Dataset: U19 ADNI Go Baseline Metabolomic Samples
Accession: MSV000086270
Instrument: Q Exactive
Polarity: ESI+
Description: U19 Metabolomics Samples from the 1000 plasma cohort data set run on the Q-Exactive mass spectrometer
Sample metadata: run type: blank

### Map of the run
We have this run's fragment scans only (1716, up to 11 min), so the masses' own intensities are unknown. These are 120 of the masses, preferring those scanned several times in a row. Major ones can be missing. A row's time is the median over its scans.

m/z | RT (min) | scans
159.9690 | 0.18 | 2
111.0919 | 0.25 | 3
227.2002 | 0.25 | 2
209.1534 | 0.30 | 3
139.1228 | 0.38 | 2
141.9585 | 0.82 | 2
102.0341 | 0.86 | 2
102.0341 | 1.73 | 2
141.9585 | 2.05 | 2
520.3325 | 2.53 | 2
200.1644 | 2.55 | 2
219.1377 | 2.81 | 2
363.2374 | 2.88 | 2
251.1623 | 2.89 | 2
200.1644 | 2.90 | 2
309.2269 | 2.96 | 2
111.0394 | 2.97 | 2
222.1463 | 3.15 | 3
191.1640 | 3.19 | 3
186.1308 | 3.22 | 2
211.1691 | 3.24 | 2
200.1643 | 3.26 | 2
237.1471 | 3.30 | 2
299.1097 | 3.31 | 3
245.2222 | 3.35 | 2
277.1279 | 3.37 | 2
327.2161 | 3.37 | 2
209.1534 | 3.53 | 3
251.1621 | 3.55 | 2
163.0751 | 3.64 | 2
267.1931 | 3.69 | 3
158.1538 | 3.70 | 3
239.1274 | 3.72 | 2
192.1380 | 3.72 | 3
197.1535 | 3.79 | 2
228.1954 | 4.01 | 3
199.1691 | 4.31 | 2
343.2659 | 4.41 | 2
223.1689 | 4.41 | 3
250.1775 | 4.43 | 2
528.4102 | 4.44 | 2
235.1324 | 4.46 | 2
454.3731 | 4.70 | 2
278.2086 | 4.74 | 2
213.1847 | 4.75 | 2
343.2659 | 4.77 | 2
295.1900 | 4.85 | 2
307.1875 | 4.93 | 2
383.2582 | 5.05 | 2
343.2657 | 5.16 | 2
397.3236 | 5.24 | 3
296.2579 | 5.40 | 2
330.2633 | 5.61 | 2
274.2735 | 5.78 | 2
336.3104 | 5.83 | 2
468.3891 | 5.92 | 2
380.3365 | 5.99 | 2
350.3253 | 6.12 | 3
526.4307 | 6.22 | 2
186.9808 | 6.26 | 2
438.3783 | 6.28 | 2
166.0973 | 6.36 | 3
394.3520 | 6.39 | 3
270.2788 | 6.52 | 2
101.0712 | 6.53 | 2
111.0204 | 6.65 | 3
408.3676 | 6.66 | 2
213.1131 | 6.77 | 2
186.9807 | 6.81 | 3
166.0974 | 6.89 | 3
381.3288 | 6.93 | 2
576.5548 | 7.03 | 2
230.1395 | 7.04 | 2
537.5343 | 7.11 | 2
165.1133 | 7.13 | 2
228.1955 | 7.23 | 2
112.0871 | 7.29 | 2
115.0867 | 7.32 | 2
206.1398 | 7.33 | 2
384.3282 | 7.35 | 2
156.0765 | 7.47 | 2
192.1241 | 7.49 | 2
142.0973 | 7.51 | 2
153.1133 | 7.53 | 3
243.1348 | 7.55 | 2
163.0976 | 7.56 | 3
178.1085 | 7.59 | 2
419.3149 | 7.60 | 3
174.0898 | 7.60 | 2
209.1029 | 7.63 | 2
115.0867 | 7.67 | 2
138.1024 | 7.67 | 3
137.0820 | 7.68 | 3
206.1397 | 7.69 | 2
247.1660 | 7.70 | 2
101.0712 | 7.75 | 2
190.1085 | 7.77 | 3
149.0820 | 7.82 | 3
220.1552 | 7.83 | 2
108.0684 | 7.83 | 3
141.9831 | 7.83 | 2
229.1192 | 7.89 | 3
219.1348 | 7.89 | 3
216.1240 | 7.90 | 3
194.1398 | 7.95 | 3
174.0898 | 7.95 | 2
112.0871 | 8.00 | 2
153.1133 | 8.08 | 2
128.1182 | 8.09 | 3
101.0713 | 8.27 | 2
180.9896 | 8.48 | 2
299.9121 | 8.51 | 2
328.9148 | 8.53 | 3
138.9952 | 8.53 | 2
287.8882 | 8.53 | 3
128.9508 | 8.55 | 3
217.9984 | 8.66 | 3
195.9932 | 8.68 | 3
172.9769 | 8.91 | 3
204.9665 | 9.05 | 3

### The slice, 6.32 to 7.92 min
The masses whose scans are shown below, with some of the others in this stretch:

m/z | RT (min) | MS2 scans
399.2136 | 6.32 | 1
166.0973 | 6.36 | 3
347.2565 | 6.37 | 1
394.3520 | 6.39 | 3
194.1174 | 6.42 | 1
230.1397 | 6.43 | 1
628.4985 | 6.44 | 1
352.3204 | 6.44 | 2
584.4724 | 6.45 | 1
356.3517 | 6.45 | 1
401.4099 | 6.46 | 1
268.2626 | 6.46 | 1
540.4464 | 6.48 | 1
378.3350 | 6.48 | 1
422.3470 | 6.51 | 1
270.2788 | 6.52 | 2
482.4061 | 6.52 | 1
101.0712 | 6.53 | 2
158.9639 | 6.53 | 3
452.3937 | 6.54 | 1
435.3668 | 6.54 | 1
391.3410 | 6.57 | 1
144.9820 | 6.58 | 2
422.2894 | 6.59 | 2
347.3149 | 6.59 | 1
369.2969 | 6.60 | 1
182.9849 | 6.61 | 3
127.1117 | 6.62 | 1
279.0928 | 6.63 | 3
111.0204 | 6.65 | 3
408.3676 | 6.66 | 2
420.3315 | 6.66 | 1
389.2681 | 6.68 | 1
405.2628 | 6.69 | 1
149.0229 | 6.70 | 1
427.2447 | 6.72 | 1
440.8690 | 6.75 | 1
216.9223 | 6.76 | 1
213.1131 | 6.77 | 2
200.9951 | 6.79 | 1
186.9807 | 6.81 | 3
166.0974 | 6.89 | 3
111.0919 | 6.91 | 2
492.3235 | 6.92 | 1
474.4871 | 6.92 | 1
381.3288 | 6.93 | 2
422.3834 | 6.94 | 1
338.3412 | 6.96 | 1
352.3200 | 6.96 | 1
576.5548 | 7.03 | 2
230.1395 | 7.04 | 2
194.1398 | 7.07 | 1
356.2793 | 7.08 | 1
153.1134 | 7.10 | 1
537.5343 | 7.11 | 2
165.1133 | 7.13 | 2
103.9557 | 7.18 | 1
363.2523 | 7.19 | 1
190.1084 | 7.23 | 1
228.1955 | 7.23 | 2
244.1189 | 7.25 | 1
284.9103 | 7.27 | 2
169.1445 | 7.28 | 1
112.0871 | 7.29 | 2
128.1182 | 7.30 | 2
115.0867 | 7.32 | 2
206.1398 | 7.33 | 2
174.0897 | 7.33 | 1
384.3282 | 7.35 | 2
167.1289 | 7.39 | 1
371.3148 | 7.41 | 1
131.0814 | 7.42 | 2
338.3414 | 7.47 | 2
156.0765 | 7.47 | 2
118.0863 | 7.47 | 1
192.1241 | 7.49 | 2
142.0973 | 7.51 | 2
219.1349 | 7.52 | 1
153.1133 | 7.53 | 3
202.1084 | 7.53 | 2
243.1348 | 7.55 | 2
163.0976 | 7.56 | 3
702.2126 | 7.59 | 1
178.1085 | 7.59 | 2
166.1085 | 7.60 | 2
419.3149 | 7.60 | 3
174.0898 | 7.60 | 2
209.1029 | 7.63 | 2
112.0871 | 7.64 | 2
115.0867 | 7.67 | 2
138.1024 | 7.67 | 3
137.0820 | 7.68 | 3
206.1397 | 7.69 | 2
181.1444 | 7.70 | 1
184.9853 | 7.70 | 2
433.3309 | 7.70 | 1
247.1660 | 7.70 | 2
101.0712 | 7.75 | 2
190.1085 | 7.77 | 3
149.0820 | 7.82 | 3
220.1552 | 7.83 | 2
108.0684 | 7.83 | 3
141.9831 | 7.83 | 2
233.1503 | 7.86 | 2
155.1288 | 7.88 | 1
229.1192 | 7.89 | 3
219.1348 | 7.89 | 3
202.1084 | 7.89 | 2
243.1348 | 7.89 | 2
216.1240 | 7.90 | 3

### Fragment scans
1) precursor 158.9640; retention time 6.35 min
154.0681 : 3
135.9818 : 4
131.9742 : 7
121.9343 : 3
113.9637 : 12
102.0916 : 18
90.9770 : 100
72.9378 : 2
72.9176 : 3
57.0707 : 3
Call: Likely salt cluster ion.

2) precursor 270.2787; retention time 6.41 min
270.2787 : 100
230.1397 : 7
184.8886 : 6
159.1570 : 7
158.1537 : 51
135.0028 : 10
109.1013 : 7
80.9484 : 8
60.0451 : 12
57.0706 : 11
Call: Ion C17H36NO+, likely [M+H]+ of C17H35NO; structure open.
Fragment ions: 270.2787 precursor | 158.1537 C9H20NO+ | 109.1013 C8H13+ | 60.0451 C2H6NO+ | 57.0706 C4H9+

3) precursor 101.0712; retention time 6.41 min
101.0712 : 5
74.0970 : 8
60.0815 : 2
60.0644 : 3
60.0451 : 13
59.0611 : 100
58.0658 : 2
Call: Ion C4H9N2O+, likely [M+H]+ of C4H8N2O; structure open.
Ranked candidates for C4H8N2O [M+H]+: N-(1-aminoethenyl)acetamide, C=C(N)NC(C)=O 19% | N-(methyliminomethyl)acetamide, CN=CNC(C)=O 7% | something else 74%
Fragment ions: 101.0712 precursor | 60.0451 C2H6NO+ (loss of C2H3N) | 59.0611 C2H7N2+ (loss of C2H2O)

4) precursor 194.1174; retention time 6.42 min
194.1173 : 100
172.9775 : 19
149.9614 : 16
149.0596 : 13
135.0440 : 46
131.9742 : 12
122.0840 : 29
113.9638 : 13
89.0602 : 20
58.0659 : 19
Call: Ion C11H16NO2+, likely [M+H]+ of C11H15NO2; structure open.

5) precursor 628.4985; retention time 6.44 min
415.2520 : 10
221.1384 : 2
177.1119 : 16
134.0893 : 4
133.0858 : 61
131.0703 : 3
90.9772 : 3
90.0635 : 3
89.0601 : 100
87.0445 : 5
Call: Tentatively CCCCCCCCCCCCCCOCCOCCOCCOCCOCCOCCOCCOCCOCCO or a related isomer (C32H66O10, [M+NH4]+). Class: Organooxygen compounds.
Fragment ions: 177.1119 C8H17O4+ | 133.0858 C6H13O3+ | 89.0601 C4H9O2+ | 87.0445 C4H7O2+

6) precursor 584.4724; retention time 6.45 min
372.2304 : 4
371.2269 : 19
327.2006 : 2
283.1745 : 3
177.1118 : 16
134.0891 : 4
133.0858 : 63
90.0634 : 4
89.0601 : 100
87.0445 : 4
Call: Tentatively CCCCCCCCCCCCCCOCCOCCOCCOCCOCCOCCOCCOCCO or a related isomer (C30H62O9, [M+NH4]+). Class: Organooxygen compounds.
Fragment ions: 371.2269 C16H35O9+ | 177.1118 C8H17O4+ | 133.0858 C6H13O3+ | 89.0601 C4H9O2+ | 87.0445 C4H7O2+

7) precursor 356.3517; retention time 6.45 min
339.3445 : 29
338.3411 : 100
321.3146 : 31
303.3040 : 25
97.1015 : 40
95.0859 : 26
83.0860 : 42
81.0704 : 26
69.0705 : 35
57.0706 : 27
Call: Ion C22H46NO2+, likely [M+H]+ of C22H45NO2; structure open. Class: Fatty Acyls.
Fragment ions: 338.3411 C22H44NO+ (loss of H2O) | 321.3146 C22H41O+ (loss of H2O + NH3) | 303.3040 C22H39+ (loss of 2 H2O + NH3) | 97.1015 C7H13+ | 95.0859 C7H11+ | 83.0860 C6H11+ | 81.0704 C6H9+ | 69.0705 C5H9+ | 57.0706 C4H9+

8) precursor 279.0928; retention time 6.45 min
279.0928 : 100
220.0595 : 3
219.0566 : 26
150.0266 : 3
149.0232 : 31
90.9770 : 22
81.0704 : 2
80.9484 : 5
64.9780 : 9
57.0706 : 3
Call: The ion is C18H16OP+.

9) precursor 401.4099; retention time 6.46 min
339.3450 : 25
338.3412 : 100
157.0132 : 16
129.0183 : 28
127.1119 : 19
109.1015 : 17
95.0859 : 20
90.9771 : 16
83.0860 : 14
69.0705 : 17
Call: Low-mass fragments fit 127.1119 C8H15O+, 109.1015 C8H13+, 95.0859 C7H11+, 83.0860 C6H11+, 69.0705 C5H9+. Candidate ion formulas, none certain: C24H53N2O2+ 0.41. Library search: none.

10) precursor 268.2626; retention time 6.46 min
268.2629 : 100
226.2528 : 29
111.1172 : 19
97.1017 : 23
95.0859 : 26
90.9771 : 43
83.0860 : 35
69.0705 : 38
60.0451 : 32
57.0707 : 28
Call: The ion is C17H34NO+.
Fragment ions: 268.2629 precursor | 226.2528 C15H32N+ (loss of C2H2O) | 111.1172 C8H15+ | 97.1017 C7H13+ | 95.0859 C7H11+ | 83.0860 C6H11+ | 69.0705 C5H9+ | 60.0451 C2H6NO+ | 57.0707 C4H9+

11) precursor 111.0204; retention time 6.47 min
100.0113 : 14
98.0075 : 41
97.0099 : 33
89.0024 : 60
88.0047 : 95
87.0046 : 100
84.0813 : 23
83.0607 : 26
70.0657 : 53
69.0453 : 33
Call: Formula: undetermined. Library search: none.

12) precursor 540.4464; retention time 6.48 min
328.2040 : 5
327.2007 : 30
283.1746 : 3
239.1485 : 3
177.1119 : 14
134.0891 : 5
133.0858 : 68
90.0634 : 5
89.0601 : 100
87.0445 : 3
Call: Tentatively CCCCCCCCCCCCCCOCCOCCOCCOCCOCCOCCOCCO or a related isomer (C28H58O8, [M+NH4]+). Class: Organooxygen compounds.
Fragment ions: 327.2007 C14H31O8+

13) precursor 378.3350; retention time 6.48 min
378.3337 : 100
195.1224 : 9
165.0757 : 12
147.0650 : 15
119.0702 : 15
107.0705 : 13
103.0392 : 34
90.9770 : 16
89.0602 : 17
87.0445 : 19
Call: Appears at about the same time as scan 7, and together they fit one molecule, C22H45NO2, as [M+H]+ there and [M+Na]+ here. So this ion is probably C22H45NNaO2+.
Fragment ions: 378.3337 precursor | 87.0445 C4H7O2+

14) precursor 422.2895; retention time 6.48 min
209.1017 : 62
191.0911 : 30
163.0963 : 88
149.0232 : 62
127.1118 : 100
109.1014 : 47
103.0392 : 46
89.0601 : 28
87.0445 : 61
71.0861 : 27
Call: Tentative composition C24H40NO5+. A better scan would help confirm this.
Fragment ions: 191.0911 C8H15O5+ | 163.0963 C7H15O4+ | 149.0232 C8H5O3+ | 127.1118 C8H15O+ | 109.1014 C8H13+ | 103.0392 C4H7O3+ | 87.0445 C4H7O2+ | 71.0861 C5H11+

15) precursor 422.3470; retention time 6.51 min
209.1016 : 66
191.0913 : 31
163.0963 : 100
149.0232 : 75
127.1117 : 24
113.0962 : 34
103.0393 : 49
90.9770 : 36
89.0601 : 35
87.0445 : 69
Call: Ion C22H48NO6+, likely [M+NH4]+ of C22H44O6; structure open.
Fragment ions: 209.1016 C8H17O6+ | 191.0913 C8H15O5+ | 163.0963 C7H15O4+ | 127.1117 C8H15O+ | 113.0962 C7H13O+ | 103.0393 C4H7O3+ | 87.0445 C4H7O2+

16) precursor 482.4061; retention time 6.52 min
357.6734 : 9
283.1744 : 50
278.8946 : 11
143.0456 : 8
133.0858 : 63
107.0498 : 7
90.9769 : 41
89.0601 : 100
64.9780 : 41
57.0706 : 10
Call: Ion C25H56NO7+, likely [M+NH4]+ of C25H52O7; structure open.
Ranked candidates for C25H52O7 [M+NH4]+: CCCCCCCCCCCCCOCCOCCOCCOCCOCCOCCO 23% | CCCCCCCCCCCC(C)OCCOCCOCCOCCOCCOCCO (in silico) 9% | something else 68%
Fragment ions: 107.0498 C7H7O+ | 57.0706 C4H9+

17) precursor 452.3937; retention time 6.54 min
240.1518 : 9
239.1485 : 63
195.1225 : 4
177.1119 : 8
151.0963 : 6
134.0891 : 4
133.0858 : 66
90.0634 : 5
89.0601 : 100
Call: Likely CCCCCCCCCCCCCCOCCOCCOCCOCCOCCO or a close isomer (C24H50O6, [M+NH4]+). Class: Organooxygen compounds.
Fragment ions: 239.1485 C10H23O6+ | 195.1225 C8H19O5+ | 151.0963 C6H15O4+

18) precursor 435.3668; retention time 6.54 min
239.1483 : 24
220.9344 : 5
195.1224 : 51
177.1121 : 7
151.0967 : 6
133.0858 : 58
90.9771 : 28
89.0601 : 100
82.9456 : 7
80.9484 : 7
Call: Appears at about the same time as scan 17, and the two masses fit one molecule, C24H50O6, as [M+NH4]+ there and [M+H]+ here. Tentatively CCCCCCCCCCCCCCOCCOCCOCCOCCOCCO or a related isomer (C24H50O6, [M+H]+). Class: Organooxygen compounds.
Fragment ions: 239.1483 C10H23O6+ | 195.1224 C8H19O5+ | 151.0967 C6H15O4+

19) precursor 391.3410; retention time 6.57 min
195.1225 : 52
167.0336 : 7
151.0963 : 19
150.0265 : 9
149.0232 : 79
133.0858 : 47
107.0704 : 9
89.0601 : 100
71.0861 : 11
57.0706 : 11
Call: Tentatively 2-[2-[2-(2-tetradecoxyethoxy)ethoxy]ethoxy]ethanol, CCCCCCCCCCCCCCOCCOCCOCCOCCO or a related isomer (C22H46O5, [M+H]+). Class: Organooxygen compounds.
Fragment ions: 195.1225 C8H19O5+ | 151.0963 C6H15O4+ | 107.0704 C4H11O3+ | 71.0861 C5H11+ | 57.0706 C4H9+

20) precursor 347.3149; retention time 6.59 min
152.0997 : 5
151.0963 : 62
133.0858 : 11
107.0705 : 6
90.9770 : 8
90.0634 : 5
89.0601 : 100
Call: Likely 2-[2-(2-tetradecoxyethoxy)ethoxy]ethanol, CCCCCCCCCCCCCCOCCOCCOCCO or a close isomer (C20H42O4, [M+H]+). Class: Organooxygen compounds.
Fragment ions: 151.0963 C6H15O4+ | 107.0705 C4H11O3+

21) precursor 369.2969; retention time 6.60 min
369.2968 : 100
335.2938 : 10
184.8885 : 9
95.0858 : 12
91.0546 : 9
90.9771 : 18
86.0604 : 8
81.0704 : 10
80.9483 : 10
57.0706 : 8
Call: Appears at about the same time as scan 20, and the two masses fit one molecule, C20H42O4, as [M+H]+ there and [M+Na]+ here. That would make the ion C20H42NaO4+.

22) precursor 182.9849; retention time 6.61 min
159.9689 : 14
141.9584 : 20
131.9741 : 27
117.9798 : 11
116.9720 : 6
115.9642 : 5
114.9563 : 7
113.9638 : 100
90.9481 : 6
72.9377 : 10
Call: Likely inorganic or metal-containing ion.

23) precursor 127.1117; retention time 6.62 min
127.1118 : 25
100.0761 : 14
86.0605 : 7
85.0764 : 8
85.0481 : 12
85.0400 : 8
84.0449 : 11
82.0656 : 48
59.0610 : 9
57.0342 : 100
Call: Ion C8H15O+, likely [M+H]+ of C8H14O; structure open.
Ranked candidates for C8H14O [M+H]+: 2-ethyl-2-hexenal, CCCC=C(C=O)CC 16% | 4-methyl-2-propan-2-yl-2,3-dihydrofuran, CC1=COC(C(C)C)C1 6% | oct-1-en-1-one, CCCCCCC=C=O 6% | something else 72%
Fragment ions: 127.1118 precursor | 57.0342 C3H5O+ (loss of C5H10)

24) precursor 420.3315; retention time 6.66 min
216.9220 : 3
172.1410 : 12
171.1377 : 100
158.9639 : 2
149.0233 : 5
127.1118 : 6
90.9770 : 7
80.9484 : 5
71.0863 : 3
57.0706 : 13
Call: [M+NH4]+ of C22H42O6, probably Triethylene glycol bis(2-ethylhexanoate), CCCCC(CC)C(=O)OCCOCCOCCOC(=O)C(CC)CCCC.
Ranked candidates for C22H42O6 [M+NH4]+: Triethylene glycol bis(2-ethylhexanoate), CCCCC(CC)C(=O)OCCOCCOCCOC(=O)C(CC)CCCC 85% | something else 15%
Fragment ions: 171.1377 C10H19O2+ from *CCOC(=O)C(CC)CCCC | 127.1118 C8H15O+ from *C(=O)C(CC)CCCC | 57.0706 C4H9+ from *CCCC

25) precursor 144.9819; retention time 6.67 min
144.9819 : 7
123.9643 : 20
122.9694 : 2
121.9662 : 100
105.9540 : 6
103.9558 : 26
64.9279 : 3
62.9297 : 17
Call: Likely inorganic or metal-containing ion.

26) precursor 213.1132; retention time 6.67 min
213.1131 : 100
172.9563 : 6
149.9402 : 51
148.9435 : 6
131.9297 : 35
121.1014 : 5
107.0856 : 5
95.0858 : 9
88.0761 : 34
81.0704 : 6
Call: Likely inorganic or metal-containing ion. A better scan would help confirm this.

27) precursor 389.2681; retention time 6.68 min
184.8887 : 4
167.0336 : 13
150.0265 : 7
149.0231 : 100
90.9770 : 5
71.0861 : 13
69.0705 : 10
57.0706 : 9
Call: The ion is C24H37O4+. Class: Benzene and substituted derivatives.
Fragment ions: 167.0336 C8H7O4+ | 149.0231 C8H5O3+ | 71.0861 C5H11+ | 69.0705 C5H9+ | 57.0706 C4H9+

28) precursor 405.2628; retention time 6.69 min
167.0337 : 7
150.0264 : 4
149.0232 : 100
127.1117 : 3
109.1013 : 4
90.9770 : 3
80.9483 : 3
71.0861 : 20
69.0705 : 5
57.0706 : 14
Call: Ion C24H37O5+, likely [M+H]+ of C24H36O5; structure open. Class: Benzene and substituted derivatives.
Fragment ions: 167.0337 C8H7O4+ | 149.0232 C8H5O3+ | 71.0861 C5H11+ | 69.0705 C5H9+ | 57.0706 C4H9+

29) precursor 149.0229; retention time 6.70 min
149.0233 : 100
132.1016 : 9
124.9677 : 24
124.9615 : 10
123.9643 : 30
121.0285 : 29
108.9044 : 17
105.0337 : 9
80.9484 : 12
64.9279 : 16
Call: Mass differences fit CO to 121.0285, CO2 to 105.0337. Formula: undetermined. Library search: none.

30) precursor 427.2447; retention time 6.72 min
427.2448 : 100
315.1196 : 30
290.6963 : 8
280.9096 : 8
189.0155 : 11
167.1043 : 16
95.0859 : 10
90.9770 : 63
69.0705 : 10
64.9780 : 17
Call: Elutes with scan 28, and the two masses fit one molecule, C24H36O5, as [M+H]+ there and [M+Na]+ here. The ion is then C24H36NaO5+.

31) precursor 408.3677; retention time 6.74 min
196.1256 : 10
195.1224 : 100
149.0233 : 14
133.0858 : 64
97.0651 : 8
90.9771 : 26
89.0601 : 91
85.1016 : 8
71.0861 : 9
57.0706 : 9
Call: Ion C22H50NO5+, likely [M+NH4]+ of C22H46O5; structure open. Class: Organooxygen compounds.
Ranked candidates for C22H46O5 [M+NH4]+: 2-[2-[2-(2-tetradecoxyethoxy)ethoxy]ethoxy]ethanol, CCCCCCCCCCCCCCOCCOCCOCCOCCO 29% | CCCCCCCCCCCCC(C)OCCOCCOCCOCCO (in silico) 3% | something else 68%
Fragment ions: 195.1224 C8H19O5+ | 97.0651 C6H9O+ | 85.1016 C6H13+ | 71.0861 C5H11+ | 57.0706 C4H9+

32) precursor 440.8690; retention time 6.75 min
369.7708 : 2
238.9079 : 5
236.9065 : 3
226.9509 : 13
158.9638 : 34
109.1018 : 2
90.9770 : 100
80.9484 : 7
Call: Likely inorganic or metal-containing ion.

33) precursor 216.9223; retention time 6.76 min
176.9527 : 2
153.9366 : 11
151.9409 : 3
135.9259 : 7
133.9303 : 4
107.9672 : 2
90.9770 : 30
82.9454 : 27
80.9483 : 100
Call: Likely salt cluster ion: C2O2ClF3Na3+.

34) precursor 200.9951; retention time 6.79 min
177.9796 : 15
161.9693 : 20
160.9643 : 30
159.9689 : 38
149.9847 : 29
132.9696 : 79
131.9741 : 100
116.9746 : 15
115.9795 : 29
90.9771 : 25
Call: Likely inorganic or metal-containing ion.

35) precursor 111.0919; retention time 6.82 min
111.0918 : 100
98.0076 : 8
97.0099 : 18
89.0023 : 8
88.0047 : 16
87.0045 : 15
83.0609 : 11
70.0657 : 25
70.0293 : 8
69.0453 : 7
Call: The ion is C6H11N2+.

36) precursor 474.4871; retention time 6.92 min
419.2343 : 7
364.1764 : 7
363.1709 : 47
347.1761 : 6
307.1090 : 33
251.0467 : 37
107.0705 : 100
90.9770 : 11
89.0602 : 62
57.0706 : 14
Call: Low-mass fragments fit 107.0705 C4H11O3+, 89.0602 C4H9O2+, 57.0706 C4H9+. Commonly read as 89.0602 (polyethylene glycol unit), though other structures fit. Formula: undetermined. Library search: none.

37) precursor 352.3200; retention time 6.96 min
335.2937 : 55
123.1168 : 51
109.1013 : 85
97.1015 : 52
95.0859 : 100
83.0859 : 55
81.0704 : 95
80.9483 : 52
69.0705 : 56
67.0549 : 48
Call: Ion C22H42NO2+, likely [M+NH4]+ of C22H38O2; structure open.
Fragment ions: 123.1168 C9H15+ | 109.1013 C8H13+ | 97.1015 C7H13+ | 95.0859 C7H11+ | 83.0859 C6H11+ | 81.0704 C6H9+ | 69.0705 C5H9+ | 67.0549 C5H7+

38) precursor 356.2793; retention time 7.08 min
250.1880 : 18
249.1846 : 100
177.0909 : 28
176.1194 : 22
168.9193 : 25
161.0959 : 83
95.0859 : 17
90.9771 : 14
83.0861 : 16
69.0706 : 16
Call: Tentative composition C20H38NO4+.
Fragment ions: 177.0909 C11H13O2+ | 176.1194 C12H16O+• | 161.0959 C11H13O+ | 95.0859 C7H11+ | 83.0861 C6H11+ | 69.0706 C5H9+

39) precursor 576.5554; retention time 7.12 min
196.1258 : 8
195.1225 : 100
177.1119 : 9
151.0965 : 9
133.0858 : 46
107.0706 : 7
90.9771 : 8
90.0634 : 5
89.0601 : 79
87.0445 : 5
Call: Ion C34H74NO5+, likely [M+NH4]+ of C34H70O5; structure open.
Ranked candidates for C34H70O5 [M+NH4]+: CCCCCCCCCCCCCCCCCCCCCCCCCCOCCOCCOCCOCCO (in silico) 17% | CCCCCCCCCCCCCOCCOCCOCCOCCOCCCCCCCCCCCCC 7% | something else 76%
Fragment ions: 195.1225 C8H19O5+ | 151.0965 C6H15O4+ | 107.0706 C4H11O3+ | 87.0445 C4H7O2+

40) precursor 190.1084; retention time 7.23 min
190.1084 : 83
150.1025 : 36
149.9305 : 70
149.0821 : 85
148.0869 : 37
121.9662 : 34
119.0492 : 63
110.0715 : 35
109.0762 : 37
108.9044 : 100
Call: The ion is C9H12N5+.
Fragment ions: 190.1084 precursor | 150.1025 C8H12N3+ (loss of CN2) | 149.0821 C7H9N4+ (loss of C2H3N) | 148.0869 C8H10N3+ (loss of CH2N2) | 110.0715 C5H8N3+ (loss of C4H4N2) | 109.0762 C6H9N2+ (loss of C3H3N3)

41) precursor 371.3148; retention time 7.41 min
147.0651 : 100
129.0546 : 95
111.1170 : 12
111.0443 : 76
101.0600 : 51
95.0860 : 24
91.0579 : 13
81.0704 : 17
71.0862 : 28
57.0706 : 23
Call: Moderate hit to Di(2-ethylhexyl) adipate, C(CCC(=O)OCC(CC)CCCC)CC(=O)OCC(CC)CCCC; C22H42O4 as [M+H]+. The formula is firmer than the structure. Belongs to Lipids and lipid-like molecules > Fatty Acyls.
Fragment ions: 147.0651 C6H11O4+ | 129.0546 C6H9O3+ | 111.0443 C6H7O2+ | 101.0600 C5H9O2+ | 71.0862 C5H11+ | 57.0706 C4H9+

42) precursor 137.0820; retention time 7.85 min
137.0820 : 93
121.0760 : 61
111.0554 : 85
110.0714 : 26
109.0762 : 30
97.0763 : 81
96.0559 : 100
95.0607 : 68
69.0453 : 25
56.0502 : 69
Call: The ion is C6H9N4+.
Fragment ions: 137.0820 precursor | 110.0714 C5H8N3+ (loss of HCN) | 97.0763 C5H9N2+ (loss of CN2) | 96.0559 C4H6N3+ (loss of C2H3N) | 95.0607 C5H7N2+ (loss of CH2N2) | 69.0453 C3H5N2+ (loss of C3H4N2) | 56.0502 C3H6N+ (loss of C3H3N3)

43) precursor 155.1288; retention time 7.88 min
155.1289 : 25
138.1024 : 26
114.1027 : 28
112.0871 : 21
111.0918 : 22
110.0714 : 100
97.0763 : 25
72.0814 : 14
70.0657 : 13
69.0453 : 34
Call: The ion is C7H15N4+.
Fragment ions: 155.1289 precursor | 138.1024 C7H12N3+ (loss of NH3) | 114.1027 C5H12N3+ (loss of C2H3N) | 112.0871 C5H10N3+ (loss of C2H5N) | 111.0918 C6H11N2+ (loss of CH4N2) | 110.0714 C5H8N3+ (loss of C2H7N) | 97.0763 C5H9N2+ (loss of C2H6N2) | 72.0814 C4H10N+ (loss of C3H5N3) | 70.0657 C4H8N+ (loss of C3H7N3) | 69.0453 C3H5N2+ (loss of C4H10N2)

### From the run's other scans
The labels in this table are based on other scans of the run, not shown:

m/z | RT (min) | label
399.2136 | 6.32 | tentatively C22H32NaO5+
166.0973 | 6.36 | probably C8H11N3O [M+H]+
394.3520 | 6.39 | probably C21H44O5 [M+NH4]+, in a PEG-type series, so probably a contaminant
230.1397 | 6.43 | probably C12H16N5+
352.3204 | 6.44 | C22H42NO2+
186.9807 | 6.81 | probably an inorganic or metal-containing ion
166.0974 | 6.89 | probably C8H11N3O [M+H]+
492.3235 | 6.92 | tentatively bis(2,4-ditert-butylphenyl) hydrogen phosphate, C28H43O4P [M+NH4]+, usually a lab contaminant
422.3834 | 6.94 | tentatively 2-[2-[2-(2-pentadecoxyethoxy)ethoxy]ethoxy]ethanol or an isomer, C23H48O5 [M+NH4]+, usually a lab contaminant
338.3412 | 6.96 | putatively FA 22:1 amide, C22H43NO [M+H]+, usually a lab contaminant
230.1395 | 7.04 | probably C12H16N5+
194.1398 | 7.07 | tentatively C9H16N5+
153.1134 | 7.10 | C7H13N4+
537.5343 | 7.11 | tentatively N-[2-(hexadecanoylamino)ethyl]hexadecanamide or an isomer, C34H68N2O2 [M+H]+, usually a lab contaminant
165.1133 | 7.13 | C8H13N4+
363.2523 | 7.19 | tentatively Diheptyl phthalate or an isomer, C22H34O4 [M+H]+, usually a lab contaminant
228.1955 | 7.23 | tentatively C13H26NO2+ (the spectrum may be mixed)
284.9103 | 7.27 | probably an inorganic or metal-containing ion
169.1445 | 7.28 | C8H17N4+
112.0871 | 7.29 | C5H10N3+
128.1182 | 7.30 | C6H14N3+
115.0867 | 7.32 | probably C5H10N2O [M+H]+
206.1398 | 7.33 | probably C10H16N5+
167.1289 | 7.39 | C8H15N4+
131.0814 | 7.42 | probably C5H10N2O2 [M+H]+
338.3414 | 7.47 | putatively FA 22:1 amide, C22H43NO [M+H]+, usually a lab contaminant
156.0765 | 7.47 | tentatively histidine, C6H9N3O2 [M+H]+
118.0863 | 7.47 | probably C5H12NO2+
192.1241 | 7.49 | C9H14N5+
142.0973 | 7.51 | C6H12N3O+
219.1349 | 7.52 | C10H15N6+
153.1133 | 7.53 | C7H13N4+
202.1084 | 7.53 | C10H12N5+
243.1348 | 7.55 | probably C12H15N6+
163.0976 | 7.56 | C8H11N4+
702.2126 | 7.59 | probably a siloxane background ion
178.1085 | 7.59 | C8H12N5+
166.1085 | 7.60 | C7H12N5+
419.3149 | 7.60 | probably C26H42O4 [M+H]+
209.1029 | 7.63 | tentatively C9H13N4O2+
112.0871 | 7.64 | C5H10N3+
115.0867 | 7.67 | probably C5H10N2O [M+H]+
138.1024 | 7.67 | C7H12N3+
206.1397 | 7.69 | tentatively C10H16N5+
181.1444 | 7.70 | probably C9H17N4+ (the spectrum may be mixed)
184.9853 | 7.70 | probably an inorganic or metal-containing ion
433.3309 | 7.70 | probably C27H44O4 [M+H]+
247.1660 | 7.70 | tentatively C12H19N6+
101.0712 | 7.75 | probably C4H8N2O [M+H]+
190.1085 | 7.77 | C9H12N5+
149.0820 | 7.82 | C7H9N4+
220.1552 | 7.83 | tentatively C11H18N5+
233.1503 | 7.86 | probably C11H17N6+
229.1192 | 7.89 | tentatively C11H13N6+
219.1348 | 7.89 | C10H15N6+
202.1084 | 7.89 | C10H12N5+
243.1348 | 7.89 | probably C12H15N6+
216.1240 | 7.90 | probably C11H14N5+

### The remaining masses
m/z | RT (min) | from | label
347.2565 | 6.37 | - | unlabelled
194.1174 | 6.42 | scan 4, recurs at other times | probably C11H15NO2 [M+H]+ (perhaps background, or a peak's tail)
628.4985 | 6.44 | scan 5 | tentatively CCCCCCCCCCCCCCOCCOCCOCCOCCOCCOCCOCCOCCOCCO or an isomer, C32H66O10 [M+NH4]+, usually a lab contaminant
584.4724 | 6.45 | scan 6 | tentatively CCCCCCCCCCCCCCOCCOCCOCCOCCOCCOCCOCCOCCO or an isomer, C30H62O9 [M+NH4]+, usually a lab contaminant
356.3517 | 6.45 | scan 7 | probably C22H45NO2 [M+H]+
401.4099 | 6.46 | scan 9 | unlabelled
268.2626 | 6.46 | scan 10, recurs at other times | C17H34NO+ (perhaps background, or a peak's tail)
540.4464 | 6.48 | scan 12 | tentatively CCCCCCCCCCCCCCOCCOCCOCCOCCOCCOCCOCCO or an isomer, C28H58O8 [M+NH4]+, usually a lab contaminant
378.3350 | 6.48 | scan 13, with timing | probably [M+Na]+ of the molecule that gives 356.3517 (C22H45NO2)
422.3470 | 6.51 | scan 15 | probably C22H44O6 [M+NH4]+
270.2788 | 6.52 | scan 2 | probably C17H35NO [M+H]+
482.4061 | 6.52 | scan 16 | probably C25H52O7 [M+NH4]+, in a PEG-type series, so probably a contaminant
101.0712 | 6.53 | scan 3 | probably C4H8N2O [M+H]+
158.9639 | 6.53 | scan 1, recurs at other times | probably a salt cluster ion (perhaps background, or a peak's tail)
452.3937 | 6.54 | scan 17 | likely CCCCCCCCCCCCCCOCCOCCOCCOCCOCCO or an isomer, C24H50O6 [M+NH4]+, usually a lab contaminant
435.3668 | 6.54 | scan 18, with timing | probably [M+H]+ of the molecule that gives 452.3937 (likely CCCCCCCCCCCCCCOCCOCCOCCOCCOCCO or an isomer), usually a lab contaminant
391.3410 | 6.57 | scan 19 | tentatively 2-[2-[2-(2-tetradecoxyethoxy)ethoxy]ethoxy]ethanol or an isomer, C22H46O5 [M+H]+, usually a lab contaminant
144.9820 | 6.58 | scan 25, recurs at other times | probably an inorganic or metal-containing ion (perhaps background, or a peak's tail)
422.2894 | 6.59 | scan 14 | tentatively C24H40NO5+
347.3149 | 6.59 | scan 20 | likely 2-[2-(2-tetradecoxyethoxy)ethoxy]ethanol or an isomer, C20H42O4 [M+H]+, usually a lab contaminant
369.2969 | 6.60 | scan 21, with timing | probably [M+Na]+ of the molecule that gives 347.3149 (likely 2-[2-(2-tetradecoxyethoxy)ethoxy]ethanol or an isomer), usually a lab contaminant
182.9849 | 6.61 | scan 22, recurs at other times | probably an inorganic or metal-containing ion (perhaps background, or a peak's tail)
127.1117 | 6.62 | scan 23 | probably C8H14O [M+H]+
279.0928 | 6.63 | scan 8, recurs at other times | probably C18H16OP+ (perhaps background, or a peak's tail)
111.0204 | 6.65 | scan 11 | unlabelled
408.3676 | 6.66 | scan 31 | probably C22H46O5 [M+NH4]+, in a PEG-type series, so probably a contaminant
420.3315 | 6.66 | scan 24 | likely Triethylene glycol bis(2-ethylhexanoate), C22H42O6 [M+NH4]+, usually a lab contaminant
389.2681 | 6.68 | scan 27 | C24H37O4+
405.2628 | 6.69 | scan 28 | probably C24H36O5 [M+H]+
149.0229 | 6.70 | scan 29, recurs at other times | unlabelled (perhaps background, or a peak's tail)
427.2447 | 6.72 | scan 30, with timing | probably [M+Na]+ of the molecule that gives 405.2628 (C24H36O5)
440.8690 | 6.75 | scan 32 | probably an inorganic or metal-containing ion
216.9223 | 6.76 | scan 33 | probably a salt cluster ion
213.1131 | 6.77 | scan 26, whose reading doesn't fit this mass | unlabelled
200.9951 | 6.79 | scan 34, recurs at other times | probably an inorganic or metal-containing ion (perhaps background, or a peak's tail)
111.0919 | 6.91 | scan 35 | probably C6H11N2+
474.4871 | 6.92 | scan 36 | unlabelled
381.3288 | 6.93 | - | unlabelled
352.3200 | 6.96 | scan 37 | probably C22H38O2 [M+NH4]+
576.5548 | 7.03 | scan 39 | probably C34H70O5 [M+NH4]+
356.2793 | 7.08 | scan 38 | tentatively C20H38NO4+
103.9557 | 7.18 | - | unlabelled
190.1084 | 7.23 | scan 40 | C9H12N5+
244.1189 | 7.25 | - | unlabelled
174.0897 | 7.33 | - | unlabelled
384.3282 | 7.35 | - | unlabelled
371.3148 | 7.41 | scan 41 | tentatively Di(2-ethylhexyl) adipate or an isomer, C22H42O4 [M+H]+, usually a lab contaminant
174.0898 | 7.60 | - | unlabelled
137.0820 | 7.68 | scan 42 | C6H9N4+
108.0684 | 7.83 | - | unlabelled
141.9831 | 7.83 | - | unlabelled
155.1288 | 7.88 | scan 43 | C7H15N4+

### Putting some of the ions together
- At 6.45 min, 2 masses probably come from one molecule, C22H45NO2: 356.3517 [M+H]+ and 378.3350 [M+Na]+.
- At 6.54 min, 2 masses probably come from one molecule, likely CCCCCCCCCCCCCCOCCOCCOCCOCCOCCO or an isomer (C24H50O6), usually a lab contaminant: 452.3937 [M+NH4]+ and 435.3668 [M+H]+.
- At 6.59 min, 2 masses probably come from one molecule, likely 2-[2-(2-tetradecoxyethoxy)ethoxy]ethanol or an isomer (C20H42O4), usually a lab contaminant: 347.3149 [M+H]+ and 369.2969 [M+Na]+.
- At 6.69 min, 2 masses probably come from one molecule, C24H36O5: 405.2628 [M+H]+ and 427.2447 [M+Na]+.